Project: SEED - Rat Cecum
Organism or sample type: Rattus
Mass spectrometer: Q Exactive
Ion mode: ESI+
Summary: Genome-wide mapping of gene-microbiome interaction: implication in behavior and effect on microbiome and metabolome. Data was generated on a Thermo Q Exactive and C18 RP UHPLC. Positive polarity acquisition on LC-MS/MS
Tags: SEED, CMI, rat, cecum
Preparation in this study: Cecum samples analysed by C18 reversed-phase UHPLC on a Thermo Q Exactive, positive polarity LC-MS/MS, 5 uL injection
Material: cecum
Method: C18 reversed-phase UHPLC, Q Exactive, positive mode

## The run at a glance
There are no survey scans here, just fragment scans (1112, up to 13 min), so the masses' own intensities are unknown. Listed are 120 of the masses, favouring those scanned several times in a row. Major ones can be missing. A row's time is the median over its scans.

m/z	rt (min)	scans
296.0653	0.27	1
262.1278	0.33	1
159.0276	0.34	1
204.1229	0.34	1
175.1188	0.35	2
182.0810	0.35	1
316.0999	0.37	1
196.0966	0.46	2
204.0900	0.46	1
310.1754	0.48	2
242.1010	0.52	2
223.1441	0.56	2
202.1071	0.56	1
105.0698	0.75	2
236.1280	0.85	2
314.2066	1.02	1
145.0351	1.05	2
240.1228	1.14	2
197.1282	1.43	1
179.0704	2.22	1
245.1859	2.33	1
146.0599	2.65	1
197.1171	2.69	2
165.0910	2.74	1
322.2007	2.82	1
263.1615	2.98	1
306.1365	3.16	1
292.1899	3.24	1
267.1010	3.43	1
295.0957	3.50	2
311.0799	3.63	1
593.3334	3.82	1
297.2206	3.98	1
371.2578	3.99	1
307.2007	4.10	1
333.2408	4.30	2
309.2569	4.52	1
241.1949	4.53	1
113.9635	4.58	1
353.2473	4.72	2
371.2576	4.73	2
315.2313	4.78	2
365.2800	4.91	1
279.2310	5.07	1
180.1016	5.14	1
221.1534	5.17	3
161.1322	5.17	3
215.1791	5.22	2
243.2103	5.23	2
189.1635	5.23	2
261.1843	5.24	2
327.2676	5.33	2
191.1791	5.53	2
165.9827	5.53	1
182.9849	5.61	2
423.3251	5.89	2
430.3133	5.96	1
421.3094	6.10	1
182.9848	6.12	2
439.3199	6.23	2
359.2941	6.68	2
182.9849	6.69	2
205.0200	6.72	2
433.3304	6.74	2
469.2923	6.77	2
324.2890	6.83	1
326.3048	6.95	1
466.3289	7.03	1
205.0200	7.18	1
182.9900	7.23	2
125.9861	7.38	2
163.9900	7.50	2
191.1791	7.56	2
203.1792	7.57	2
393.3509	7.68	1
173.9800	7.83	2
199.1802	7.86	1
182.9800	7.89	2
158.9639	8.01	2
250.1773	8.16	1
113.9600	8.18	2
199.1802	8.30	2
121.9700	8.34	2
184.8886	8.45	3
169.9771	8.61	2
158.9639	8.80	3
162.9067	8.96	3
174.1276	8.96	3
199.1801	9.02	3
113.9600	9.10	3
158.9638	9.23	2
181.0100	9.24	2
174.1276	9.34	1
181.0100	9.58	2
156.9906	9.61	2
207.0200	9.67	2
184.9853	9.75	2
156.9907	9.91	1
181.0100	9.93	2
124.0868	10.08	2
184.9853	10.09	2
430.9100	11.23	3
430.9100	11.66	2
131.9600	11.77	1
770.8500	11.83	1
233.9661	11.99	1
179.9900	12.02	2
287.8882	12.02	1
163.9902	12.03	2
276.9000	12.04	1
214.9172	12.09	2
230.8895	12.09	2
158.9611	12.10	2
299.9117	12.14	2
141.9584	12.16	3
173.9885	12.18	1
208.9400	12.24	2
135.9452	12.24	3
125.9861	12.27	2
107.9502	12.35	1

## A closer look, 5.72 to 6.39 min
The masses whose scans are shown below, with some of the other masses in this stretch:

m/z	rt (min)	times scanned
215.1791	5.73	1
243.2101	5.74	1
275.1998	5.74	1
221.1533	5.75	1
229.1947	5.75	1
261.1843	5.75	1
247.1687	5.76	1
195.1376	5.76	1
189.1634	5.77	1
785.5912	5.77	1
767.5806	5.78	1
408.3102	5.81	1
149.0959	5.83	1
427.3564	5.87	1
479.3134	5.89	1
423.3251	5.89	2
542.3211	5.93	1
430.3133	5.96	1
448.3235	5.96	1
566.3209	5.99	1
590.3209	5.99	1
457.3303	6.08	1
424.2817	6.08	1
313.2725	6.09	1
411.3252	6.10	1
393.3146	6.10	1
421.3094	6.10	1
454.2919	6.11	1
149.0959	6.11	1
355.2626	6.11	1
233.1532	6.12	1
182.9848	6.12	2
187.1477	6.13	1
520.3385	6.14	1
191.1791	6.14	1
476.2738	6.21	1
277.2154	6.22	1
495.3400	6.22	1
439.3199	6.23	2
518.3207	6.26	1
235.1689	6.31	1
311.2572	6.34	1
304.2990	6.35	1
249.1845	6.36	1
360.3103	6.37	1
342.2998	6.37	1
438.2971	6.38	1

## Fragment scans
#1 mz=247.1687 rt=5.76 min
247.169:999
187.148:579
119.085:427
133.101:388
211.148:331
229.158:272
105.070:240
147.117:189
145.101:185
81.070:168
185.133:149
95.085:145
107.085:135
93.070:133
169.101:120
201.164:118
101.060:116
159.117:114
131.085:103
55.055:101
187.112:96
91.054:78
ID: The ion is C16H23O2+. Possibly formed in the source.
Annotated peaks: m/z 247.169 C16H23O2+ (precursor); m/z 229.158 C16H21O+ (H2O lost); m/z 211.148 C16H19+ (2 H2O lost); m/z 201.164 C15H21+ (CH2O2 lost); m/z 187.148 C14H19+ (C2H4O2 lost); m/z 187.112 C13H15O+ (C3H8O lost); m/z 185.133 C14H17+ (C2H6O2 lost); m/z 169.101 C13H13+; m/z 159.117 C12H15+ (C4H8O2 lost); m/z 147.117 C11H15+; m/z 145.101 C11H13+; m/z 133.101 C10H13+; m/z 131.085 C10H11+; m/z 119.085 C9H11+; m/z 107.085 C8H11+; m/z 105.070 C8H9+; m/z 101.060 C5H9O2+; m/z 95.085 C7H11+; m/z 93.070 C7H9+; m/z 91.054 C7H7+; m/z 81.070 C6H9+; m/z 55.055 C4H7+

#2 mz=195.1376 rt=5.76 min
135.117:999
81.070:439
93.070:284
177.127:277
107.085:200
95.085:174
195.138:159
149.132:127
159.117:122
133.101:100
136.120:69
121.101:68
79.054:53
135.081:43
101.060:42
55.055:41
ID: The ion is C12H19O2+. Class: Lactones.
Annotated peaks: m/z 195.138 C12H19O2+ (precursor); m/z 177.127 C12H17O+ (H2O lost); m/z 159.117 C12H15+ (2 H2O lost); m/z 149.132 C11H17+ (CH2O2 lost); m/z 135.117 C10H15+ (C2H4O2 lost); m/z 135.081 C9H11O+ (C3H8O lost); m/z 133.101 C10H13+ (C2H6O2 lost); m/z 121.101 C9H13+ (C3H6O2 lost); m/z 107.085 C8H11+ (C4H8O2 lost); m/z 101.060 C5H9O2+ (C7H10 lost); m/z 95.085 C7H11+; m/z 93.070 C7H9+; m/z 81.070 C6H9+; m/z 79.054 C6H7+; m/z 55.055 C4H7+

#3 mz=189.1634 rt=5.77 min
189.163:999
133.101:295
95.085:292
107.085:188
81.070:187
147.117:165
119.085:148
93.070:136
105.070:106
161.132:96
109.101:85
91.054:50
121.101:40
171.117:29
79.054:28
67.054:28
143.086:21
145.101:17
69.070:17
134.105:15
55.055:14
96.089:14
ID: The ion is C14H21+.
Annotated peaks: m/z 189.163 C14H21+ (precursor); m/z 161.132 C12H17+ (C2H4 lost); m/z 147.117 C11H15+ (C3H6 lost); m/z 145.101 C11H13+ (C3H8 lost); m/z 133.101 C10H13+ (C4H8 lost); m/z 121.101 C9H13+ (C5H8 lost); m/z 119.085 C9H11+ (C5H10 lost); m/z 109.101 C8H13+ (C6H8 lost); m/z 107.085 C8H11+ (C6H10 lost); m/z 105.070 C8H9+ (C6H12 lost); m/z 95.085 C7H11+ (C7H10 lost); m/z 93.070 C7H9+ (C7H12 lost); m/z 91.054 C7H7+ (C7H14 lost); m/z 81.070 C6H9+; m/z 79.054 C6H7+; m/z 69.070 C5H9+; m/z 67.054 C5H7+; m/z 55.055 C4H7+

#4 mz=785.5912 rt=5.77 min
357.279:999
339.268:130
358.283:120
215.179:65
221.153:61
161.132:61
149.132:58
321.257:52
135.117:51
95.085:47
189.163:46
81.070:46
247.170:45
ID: The ion is C48H81O8+. Class: Steroids and steroid derivatives.
Annotated peaks: m/z 357.279 C24H37O2+; m/z 339.268 C24H35O+; m/z 321.257 C24H33+; m/z 247.170 C16H23O2+; m/z 221.153 C14H21O2+; m/z 215.179 C16H23+; m/z 189.163 C14H21+; m/z 161.132 C12H17+; m/z 149.132 C11H17+; m/z 135.117 C10H15+; m/z 95.085 C7H11+; m/z 81.070 C6H9+

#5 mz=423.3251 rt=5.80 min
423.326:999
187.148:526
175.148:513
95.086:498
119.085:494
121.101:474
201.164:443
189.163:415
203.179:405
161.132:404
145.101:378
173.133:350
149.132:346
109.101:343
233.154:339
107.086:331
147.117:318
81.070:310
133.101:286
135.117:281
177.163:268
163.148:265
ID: The ion is C29H43O2+.
Annotated peaks: m/z 423.326 C29H43O2+ (precursor); m/z 233.154 C15H21O2+; m/z 203.179 C15H23+; m/z 201.164 C15H21+; m/z 189.163 C14H21+; m/z 187.148 C14H19+; m/z 177.163 C13H21+; m/z 175.148 C13H19+; m/z 173.133 C13H17+; m/z 163.148 C12H19+; m/z 161.132 C12H17+; m/z 149.132 C11H17+; m/z 147.117 C11H15+; m/z 145.101 C11H13+; m/z 135.117 C10H15+; m/z 133.101 C10H13+; m/z 121.101 C9H13+; m/z 119.085 C9H11+; m/z 109.101 C8H13+; m/z 107.086 C8H11+; m/z 95.086 C7H11+; m/z 81.070 C6H9+

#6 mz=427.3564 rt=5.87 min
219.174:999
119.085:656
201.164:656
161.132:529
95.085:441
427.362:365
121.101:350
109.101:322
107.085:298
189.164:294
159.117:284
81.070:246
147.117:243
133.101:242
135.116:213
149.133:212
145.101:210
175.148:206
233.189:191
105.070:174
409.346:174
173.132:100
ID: The ion is C29H47O2+.
Annotated peaks: m/z 409.346 C29H45O+ (H2O lost); m/z 233.189 C16H25O+; m/z 219.174 C15H23O+; m/z 201.164 C15H21+; m/z 189.164 C14H21+; m/z 175.148 C13H19+; m/z 173.132 C13H17+; m/z 161.132 C12H17+; m/z 159.117 C12H15+; m/z 149.133 C11H17+; m/z 147.117 C11H15+; m/z 145.101 C11H13+; m/z 135.116 C10H15+; m/z 133.101 C10H13+; m/z 121.101 C9H13+; m/z 119.085 C9H11+; m/z 109.101 C8H13+; m/z 107.085 C8H11+; m/z 105.070 C8H9+; m/z 95.085 C7H11+; m/z 81.070 C6H9+

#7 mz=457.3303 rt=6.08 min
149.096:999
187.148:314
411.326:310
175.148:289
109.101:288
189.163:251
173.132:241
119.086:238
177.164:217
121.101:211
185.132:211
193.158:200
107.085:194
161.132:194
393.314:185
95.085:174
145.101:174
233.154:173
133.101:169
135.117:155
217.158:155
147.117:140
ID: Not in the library, but it fragments like Betulonic acid (C=C(C)C1CCC2(C(=O)O)CCC3(C)C(CCC4C5(C)CCC(=O)C(C)(C)C5CCC43C)C12) offset by +1.9793 = +O -CH2. So [M+H]+ of C29H44O4. The formula is firmer than the structure.
Annotated peaks: m/z 411.326 C28H43O2+ (CH2O2 lost); m/z 393.314 C28H41O+ (CH2O2 + H2O lost); m/z 233.154 C15H21O2+; m/z 217.158 C15H21O+; m/z 193.158 C13H21O+; m/z 189.163 C14H21+; m/z 187.148 C14H19+; m/z 185.132 C14H17+; m/z 177.164 C13H21+; m/z 175.148 C13H19+; m/z 173.132 C13H17+; m/z 161.132 C12H17+; m/z 149.096 C10H13O+; m/z 147.117 C11H15+; m/z 145.101 C11H13+; m/z 135.117 C10H15+; m/z 133.101 C10H13+; m/z 121.101 C9H13+; m/z 119.086 C9H11+; m/z 109.101 C8H13+; m/z 107.085 C8H11+; m/z 95.085 C7H11+

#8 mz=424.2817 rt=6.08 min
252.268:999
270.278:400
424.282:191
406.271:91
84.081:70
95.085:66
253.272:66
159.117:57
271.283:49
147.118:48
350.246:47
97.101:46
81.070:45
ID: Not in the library, but it fragments like LPE O-16:1 offset by -14.0157 = -CH2. That gives C20H42NO6P ([M+H]+). Likely change: one CH2 fewer (demethylated form or lower homolog). The formula is firmer than the structure.
Annotated peaks: m/z 424.282 C20H43NO6P+ (precursor); m/z 406.271 C20H41NO5P+ (H2O lost); m/z 350.246 C17H37NO4P+ (C3H6O2 lost); m/z 270.278 C17H36NO+; m/z 252.268 C17H34N+; m/z 97.101 C7H13+; m/z 95.085 C7H11+; m/z 84.081 C5H10N+; m/z 81.070 C6H9+

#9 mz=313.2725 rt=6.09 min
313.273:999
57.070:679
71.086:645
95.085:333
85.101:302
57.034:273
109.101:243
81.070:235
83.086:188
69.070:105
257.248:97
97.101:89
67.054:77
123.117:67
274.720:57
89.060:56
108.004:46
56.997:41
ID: The ion is C19H37O3+. Class: Glycerolipids. Possibly formed in the source.
Annotated peaks: m/z 313.273 C19H37O3+ (precursor); m/z 257.248 C16H33O2+ (C3H4O lost); m/z 123.117 C9H15+; m/z 109.101 C8H13+; m/z 97.101 C7H13+; m/z 95.085 C7H11+; m/z 85.101 C6H13+; m/z 83.086 C6H11+; m/z 81.070 C6H9+; m/z 71.086 C5H11+; m/z 69.070 C5H9+; m/z 67.054 C5H7+; m/z 57.070 C4H9+; m/z 57.034 C3H5O+; m/z 56.997 C2HO2+

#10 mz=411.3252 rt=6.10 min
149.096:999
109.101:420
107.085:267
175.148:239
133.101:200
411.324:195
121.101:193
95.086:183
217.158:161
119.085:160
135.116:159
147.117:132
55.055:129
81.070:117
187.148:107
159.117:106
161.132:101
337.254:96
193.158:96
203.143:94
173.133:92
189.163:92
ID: The ion is C28H43O2+.
Annotated peaks: m/z 411.324 C28H43O2+ (precursor); m/z 337.254 C24H33O+ (C4H10O lost); m/z 217.158 C15H21O+; m/z 203.143 C14H19O+; m/z 193.158 C13H21O+; m/z 189.163 C14H21+; m/z 187.148 C14H19+; m/z 175.148 C13H19+; m/z 173.133 C13H17+; m/z 161.132 C12H17+; m/z 159.117 C12H15+; m/z 149.096 C10H13O+; m/z 147.117 C11H15+; m/z 135.116 C10H15+; m/z 133.101 C10H13+; m/z 121.101 C9H13+; m/z 119.085 C9H11+; m/z 109.101 C8H13+; m/z 107.085 C8H11+; m/z 95.086 C7H11+; m/z 81.070 C6H9+; m/z 55.055 C4H7+

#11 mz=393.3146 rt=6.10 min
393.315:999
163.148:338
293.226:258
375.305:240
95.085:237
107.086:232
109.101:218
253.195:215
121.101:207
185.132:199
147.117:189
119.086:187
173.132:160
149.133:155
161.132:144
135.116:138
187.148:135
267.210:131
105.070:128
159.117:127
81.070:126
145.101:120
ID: The ion is C28H41O+.
Annotated peaks: m/z 393.315 C28H41O+ (precursor); m/z 375.305 C28H39+ (H2O lost); m/z 293.226 C22H29+; m/z 267.210 C20H27+; m/z 253.195 C19H25+; m/z 187.148 C14H19+; m/z 185.132 C14H17+; m/z 173.132 C13H17+; m/z 163.148 C12H19+; m/z 161.132 C12H17+; m/z 159.117 C12H15+; m/z 149.133 C11H17+; m/z 147.117 C11H15+; m/z 145.101 C11H13+; m/z 135.116 C10H15+; m/z 121.101 C9H13+; m/z 119.086 C9H11+; m/z 109.101 C8H13+; m/z 107.086 C8H11+; m/z 105.070 C8H9+; m/z 95.085 C7H11+; m/z 81.070 C6H9+

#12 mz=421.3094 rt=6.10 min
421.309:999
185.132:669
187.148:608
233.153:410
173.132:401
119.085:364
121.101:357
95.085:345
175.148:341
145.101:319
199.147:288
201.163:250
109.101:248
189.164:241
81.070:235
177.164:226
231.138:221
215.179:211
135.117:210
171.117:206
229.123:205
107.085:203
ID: Elutes with scan 7, and together they fit one molecule, C29H44O4, as [M+H]+ there and [M+H-2H2O]+ here. So this ion is probably C29H41O2+.
Annotated peaks: m/z 421.309 C29H41O2+ (precursor); m/z 233.153 C15H21O2+; m/z 231.138 C15H19O2+; m/z 229.123 C15H17O2+; m/z 215.179 C16H23+; m/z 201.163 C15H21+; m/z 199.147 C15H19+; m/z 189.164 C14H21+; m/z 187.148 C14H19+; m/z 185.132 C14H17+; m/z 177.164 C13H21+; m/z 175.148 C13H19+; m/z 173.132 C13H17+; m/z 171.117 C13H15+; m/z 145.101 C11H13+; m/z 135.117 C10H15+; m/z 121.101 C9H13+; m/z 119.085 C9H11+; m/z 109.101 C8H13+; m/z 107.085 C8H11+; m/z 95.085 C7H11+; m/z 81.070 C6H9+

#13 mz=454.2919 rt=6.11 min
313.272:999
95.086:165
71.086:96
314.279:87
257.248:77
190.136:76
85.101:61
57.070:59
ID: Fragments are those of a lysophosphatidylethanolamine. Mass fits LPE 16:0, C21H44NO7P, as [M+H]+. The spectrum gives chain length, not branching or attachment site.
Annotated peaks: m/z 313.272 C19H37O3+; m/z 257.248 C16H33O2+; m/z 95.086 C7H11+; m/z 85.101 C6H13+; m/z 71.086 C5H11+; m/z 57.070 C4H9+

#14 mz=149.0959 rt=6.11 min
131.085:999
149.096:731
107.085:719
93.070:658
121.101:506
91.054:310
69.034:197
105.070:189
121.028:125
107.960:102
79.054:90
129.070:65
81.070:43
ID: The ion is C10H13O+.
Annotated peaks: m/z 149.096 C10H13O+ (precursor); m/z 131.085 C10H11+ (H2O lost); m/z 121.101 C9H13+ (CO lost); m/z 107.085 C8H11+ (C2H2O lost); m/z 105.070 C8H9+ (C2H4O lost); m/z 93.070 C7H9+ (C3H4O lost); m/z 91.054 C7H7+ (C3H6O lost); m/z 81.070 C6H9+ (C4H4O lost); m/z 79.054 C6H7+ (C4H6O lost); m/z 69.034 C4H5O+ (C6H8 lost)

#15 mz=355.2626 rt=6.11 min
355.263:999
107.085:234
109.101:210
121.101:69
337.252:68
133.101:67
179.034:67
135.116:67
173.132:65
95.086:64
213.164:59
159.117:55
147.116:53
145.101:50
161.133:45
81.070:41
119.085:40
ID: The ion is C24H35O2+.
Annotated peaks: m/z 355.263 C24H35O2+ (precursor); m/z 337.252 C24H33O+ (H2O lost); m/z 213.164 C16H21+; m/z 173.132 C13H17+; m/z 161.133 C12H17+; m/z 159.117 C12H15+; m/z 145.101 C11H13+; m/z 135.116 C10H15+; m/z 133.101 C10H13+; m/z 121.101 C9H13+; m/z 119.085 C9H11+; m/z 109.101 C8H13+; m/z 107.085 C8H11+; m/z 95.086 C7H11+; m/z 81.070 C6H9+

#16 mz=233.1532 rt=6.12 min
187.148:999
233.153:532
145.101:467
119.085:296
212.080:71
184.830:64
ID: The ion is C15H21O2+.
Chance of each structure: 0.23 2-(2-propan-2-yl-2,3-dihydro-1H-inden-5-yl)propanoic acid, CC(C(=O)O)c1ccc2c(c1)CC(C(C)C)C2 as [M+H]+; 0.03 Drechslerine D, C=C1C2C3C(=O)OCC3C1(C)CCC2C(C)(C)O as [M+H-H2O]+; 0.74 not listed
Annotated peaks: m/z 233.153 C15H21O2+ (precursor); m/z 187.148 C14H19+ (CH2O2 lost); m/z 145.101 C11H13+ (C4H8O2 lost); m/z 119.085 C9H11+

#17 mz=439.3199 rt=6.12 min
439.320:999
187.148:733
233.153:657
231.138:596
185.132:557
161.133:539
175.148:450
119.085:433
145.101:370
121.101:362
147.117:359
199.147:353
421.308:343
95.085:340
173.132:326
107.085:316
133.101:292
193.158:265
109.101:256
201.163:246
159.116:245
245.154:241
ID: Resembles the [M+H-H2O]+ spectrum of 3-Hydroxy-11-ursen-28,13-olide (CC1CCC23CCC4(C)C5(C)CCC6C(C)(C)C(O)CCC6(C)C5C=CC4(OC2=O)C3C1C, m/z 437.3414); the precursor differs by +O -CH2. That gives C29H43O3+. Treat the relationship as a lead only.
Annotated peaks: m/z 439.320 C29H43O3+ (precursor); m/z 231.138 C15H19O2+; m/z 201.163 C15H21+; m/z 199.147 C15H19+; m/z 193.158 C13H21O+; m/z 187.148 C14H19+; m/z 185.132 C14H17+; m/z 175.148 C13H19+; m/z 173.132 C13H17+; m/z 161.133 C12H17+; m/z 159.116 C12H15+; m/z 147.117 C11H15+; m/z 145.101 C11H13+; m/z 133.101 C10H13+; m/z 121.101 C9H13+; m/z 119.085 C9H11+; m/z 109.101 C8H13+; m/z 107.085 C8H11+; m/z 95.085 C7H11+

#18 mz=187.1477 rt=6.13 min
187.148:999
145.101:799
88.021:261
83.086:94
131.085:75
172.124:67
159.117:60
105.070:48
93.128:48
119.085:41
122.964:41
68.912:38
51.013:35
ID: The ion is C14H19+.
Annotated peaks: m/z 187.148 C14H19+ (precursor); m/z 159.117 C12H15+ (C2H4 lost); m/z 145.101 C11H13+ (C3H6 lost); m/z 131.085 C10H11+ (C4H8 lost); m/z 119.085 C9H11+ (C5H8 lost); m/z 105.070 C8H9+ (C6H10 lost); m/z 83.086 C6H11+

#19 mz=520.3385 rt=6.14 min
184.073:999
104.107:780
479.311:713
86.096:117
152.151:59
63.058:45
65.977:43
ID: The ion is C26H51NO7P+. Class: Glycerophospholipids.
Annotated peaks: m/z 479.311 C24H48O7P+ (C2H3N lost); m/z 184.073 C5H15NO4P+; m/z 104.107 C5H14NO+; m/z 86.096 C5H12N+

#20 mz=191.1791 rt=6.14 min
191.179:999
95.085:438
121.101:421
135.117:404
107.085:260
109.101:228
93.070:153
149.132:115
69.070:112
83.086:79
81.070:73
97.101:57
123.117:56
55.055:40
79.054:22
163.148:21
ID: The ion is C14H23+.
Annotated peaks: m/z 191.179 C14H23+ (precursor); m/z 163.148 C12H19+ (C2H4 lost); m/z 149.132 C11H17+ (C3H6 lost); m/z 135.117 C10H15+ (C4H8 lost); m/z 123.117 C9H15+ (C5H8 lost); m/z 121.101 C9H13+ (C5H10 lost); m/z 109.101 C8H13+ (C6H10 lost); m/z 107.085 C8H11+ (C6H12 lost); m/z 97.101 C7H13+ (C7H10 lost); m/z 95.085 C7H11+ (C7H12 lost); m/z 93.070 C7H9+ (C7H14 lost); m/z 83.086 C6H11+; m/z 81.070 C6H9+; m/z 79.054 C6H7+; m/z 69.070 C5H9+; m/z 55.055 C4H7+

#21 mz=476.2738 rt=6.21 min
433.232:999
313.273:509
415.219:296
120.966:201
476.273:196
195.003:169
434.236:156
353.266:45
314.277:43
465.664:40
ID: LPE 16:0, C21H44NO7P, [M+Na]+ (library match). The spectrum gives chain length, not branching or attachment site.
Annotated peaks: m/z 476.273 C21H44NNaO7P+ (precursor); m/z 433.232 C19H39NaO7P+ (C2H5N lost); m/z 353.266 C19H38NaO4+; m/z 313.273 C19H37O3+; m/z 195.003 C3H9NaO6P+

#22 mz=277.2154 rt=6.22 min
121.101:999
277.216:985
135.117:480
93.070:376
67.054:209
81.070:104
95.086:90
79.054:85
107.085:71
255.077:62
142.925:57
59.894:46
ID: The ion is C18H29O2+. Class: Fatty Acyls.
Annotated peaks: m/z 277.216 C18H29O2+ (precursor); m/z 135.117 C10H15+; m/z 121.101 C9H13+; m/z 107.085 C8H11+; m/z 95.086 C7H11+; m/z 93.070 C7H9+; m/z 81.070 C6H9+; m/z 79.054 C6H7+; m/z 67.054 C5H7+

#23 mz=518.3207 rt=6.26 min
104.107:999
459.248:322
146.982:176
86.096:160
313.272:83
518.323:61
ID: [M+Na]+ of LPC 16:0, C24H50NO7P; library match, given at the level the spectrum supports. The spectrum gives chain length, not branching or attachment site. (lysophosphatidylcholine).
Annotated peaks: m/z 518.323 C24H50NNaO7P+ (precursor); m/z 459.248 C21H41NaO7P+ (C3H9N lost); m/z 313.272 C19H37O3+; m/z 146.982 C2H5NaO4P+; m/z 104.107 C5H14NO+; m/z 86.096 C5H12N+

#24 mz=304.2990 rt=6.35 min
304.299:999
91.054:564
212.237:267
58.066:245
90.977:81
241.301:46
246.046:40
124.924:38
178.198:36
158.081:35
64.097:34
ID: Benzododecinium, CCCCCCCCCCCC[N+](C)(C)Cc1ccccc1 or a close isomer (C21H38N, [M]+). Class: Benzene and substituted derivatives.
Annotated peaks: m/z 304.299 C21H38N+ (precursor); m/z 212.237 C14H30N+ (C7H8 lost); m/z 91.054 C7H7+; m/z 58.066 C3H8N+

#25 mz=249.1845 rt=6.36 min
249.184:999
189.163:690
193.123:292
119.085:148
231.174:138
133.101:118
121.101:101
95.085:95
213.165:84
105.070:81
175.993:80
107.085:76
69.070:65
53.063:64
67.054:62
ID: The ion is C16H25O2+.
Annotated peaks: m/z 249.184 C16H25O2+ (precursor); m/z 231.174 C16H23O+ (H2O lost); m/z 193.123 C12H17O2+ (C4H8 lost); m/z 189.163 C14H21+ (C2H4O2 lost); m/z 133.101 C10H13+; m/z 121.101 C9H13+; m/z 119.085 C9H11+; m/z 107.085 C8H11+; m/z 105.070 C8H9+; m/z 95.085 C7H11+; m/z 69.070 C5H9+; m/z 67.054 C5H7+

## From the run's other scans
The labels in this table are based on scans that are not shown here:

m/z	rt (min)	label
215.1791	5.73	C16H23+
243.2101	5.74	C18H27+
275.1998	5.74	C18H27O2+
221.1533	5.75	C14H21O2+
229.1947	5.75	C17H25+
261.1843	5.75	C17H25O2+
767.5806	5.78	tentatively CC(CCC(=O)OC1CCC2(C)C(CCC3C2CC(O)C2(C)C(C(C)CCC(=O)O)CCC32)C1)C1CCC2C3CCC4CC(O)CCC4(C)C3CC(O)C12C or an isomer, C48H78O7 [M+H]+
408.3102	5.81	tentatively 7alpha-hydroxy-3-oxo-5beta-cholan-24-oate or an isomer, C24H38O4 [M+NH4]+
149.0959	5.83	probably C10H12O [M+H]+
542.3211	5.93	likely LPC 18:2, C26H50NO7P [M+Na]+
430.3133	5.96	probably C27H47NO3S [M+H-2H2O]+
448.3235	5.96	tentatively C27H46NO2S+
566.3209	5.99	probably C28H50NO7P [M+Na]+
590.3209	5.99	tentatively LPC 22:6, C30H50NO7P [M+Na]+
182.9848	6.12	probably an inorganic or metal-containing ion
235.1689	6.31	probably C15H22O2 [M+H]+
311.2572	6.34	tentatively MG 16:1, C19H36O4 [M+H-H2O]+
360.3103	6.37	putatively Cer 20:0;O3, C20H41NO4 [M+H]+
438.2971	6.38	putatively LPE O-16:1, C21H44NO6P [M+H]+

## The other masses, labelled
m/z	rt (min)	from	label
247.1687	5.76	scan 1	C16H23O2+
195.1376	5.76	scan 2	C12H19O2+
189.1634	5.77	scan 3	C14H21+
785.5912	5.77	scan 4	C48H81O8+
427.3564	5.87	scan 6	C29H47O2+
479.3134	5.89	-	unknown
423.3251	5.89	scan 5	C29H43O2+
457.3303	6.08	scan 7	probably C29H44O4 [M+H]+
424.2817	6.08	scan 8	probably C20H42NO6P [M+H]+
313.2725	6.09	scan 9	C19H37O3+
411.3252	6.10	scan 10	C28H43O2+
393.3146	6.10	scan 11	C28H41O+
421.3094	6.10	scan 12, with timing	probably [M+H-2H2O]+ of the molecule that gives 457.3303 (C29H44O4)
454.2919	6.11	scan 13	LPE 16:0, C21H44NO7P [M+H]+
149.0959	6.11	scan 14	C10H13O+
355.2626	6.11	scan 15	C24H35O2+
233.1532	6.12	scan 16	C15H21O2+
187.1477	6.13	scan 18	C14H19+
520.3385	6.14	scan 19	C26H51NO7P+
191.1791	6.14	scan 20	C14H23+
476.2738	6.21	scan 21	putatively LPE 16:0, C21H44NO7P [M+Na]+
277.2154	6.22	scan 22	C18H29O2+
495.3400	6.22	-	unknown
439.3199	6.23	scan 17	C29H43O3+
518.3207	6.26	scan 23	putatively LPC 16:0, C24H50NO7P [M+Na]+
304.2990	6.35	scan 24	Benzododecinium or an isomer, C21H38N [M]+, usually a lab contaminant
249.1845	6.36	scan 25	C16H25O2+
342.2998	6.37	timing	probably [M+H-H2O]+ of the molecule that gives 360.3103 (putatively Cer 20:0;O3)

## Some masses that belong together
- At 6.08 min, 2 masses probably come from one molecule, C29H44O4: 457.3303 [M+H]+ and 421.3094 [M+H-2H2O]+.
- At 6.37 min, 2 masses probably come from one molecule, putatively Cer 20:0;O3 (C20H41NO4): 360.3103 [M+H]+ and 342.2998 [M+H-H2O]+.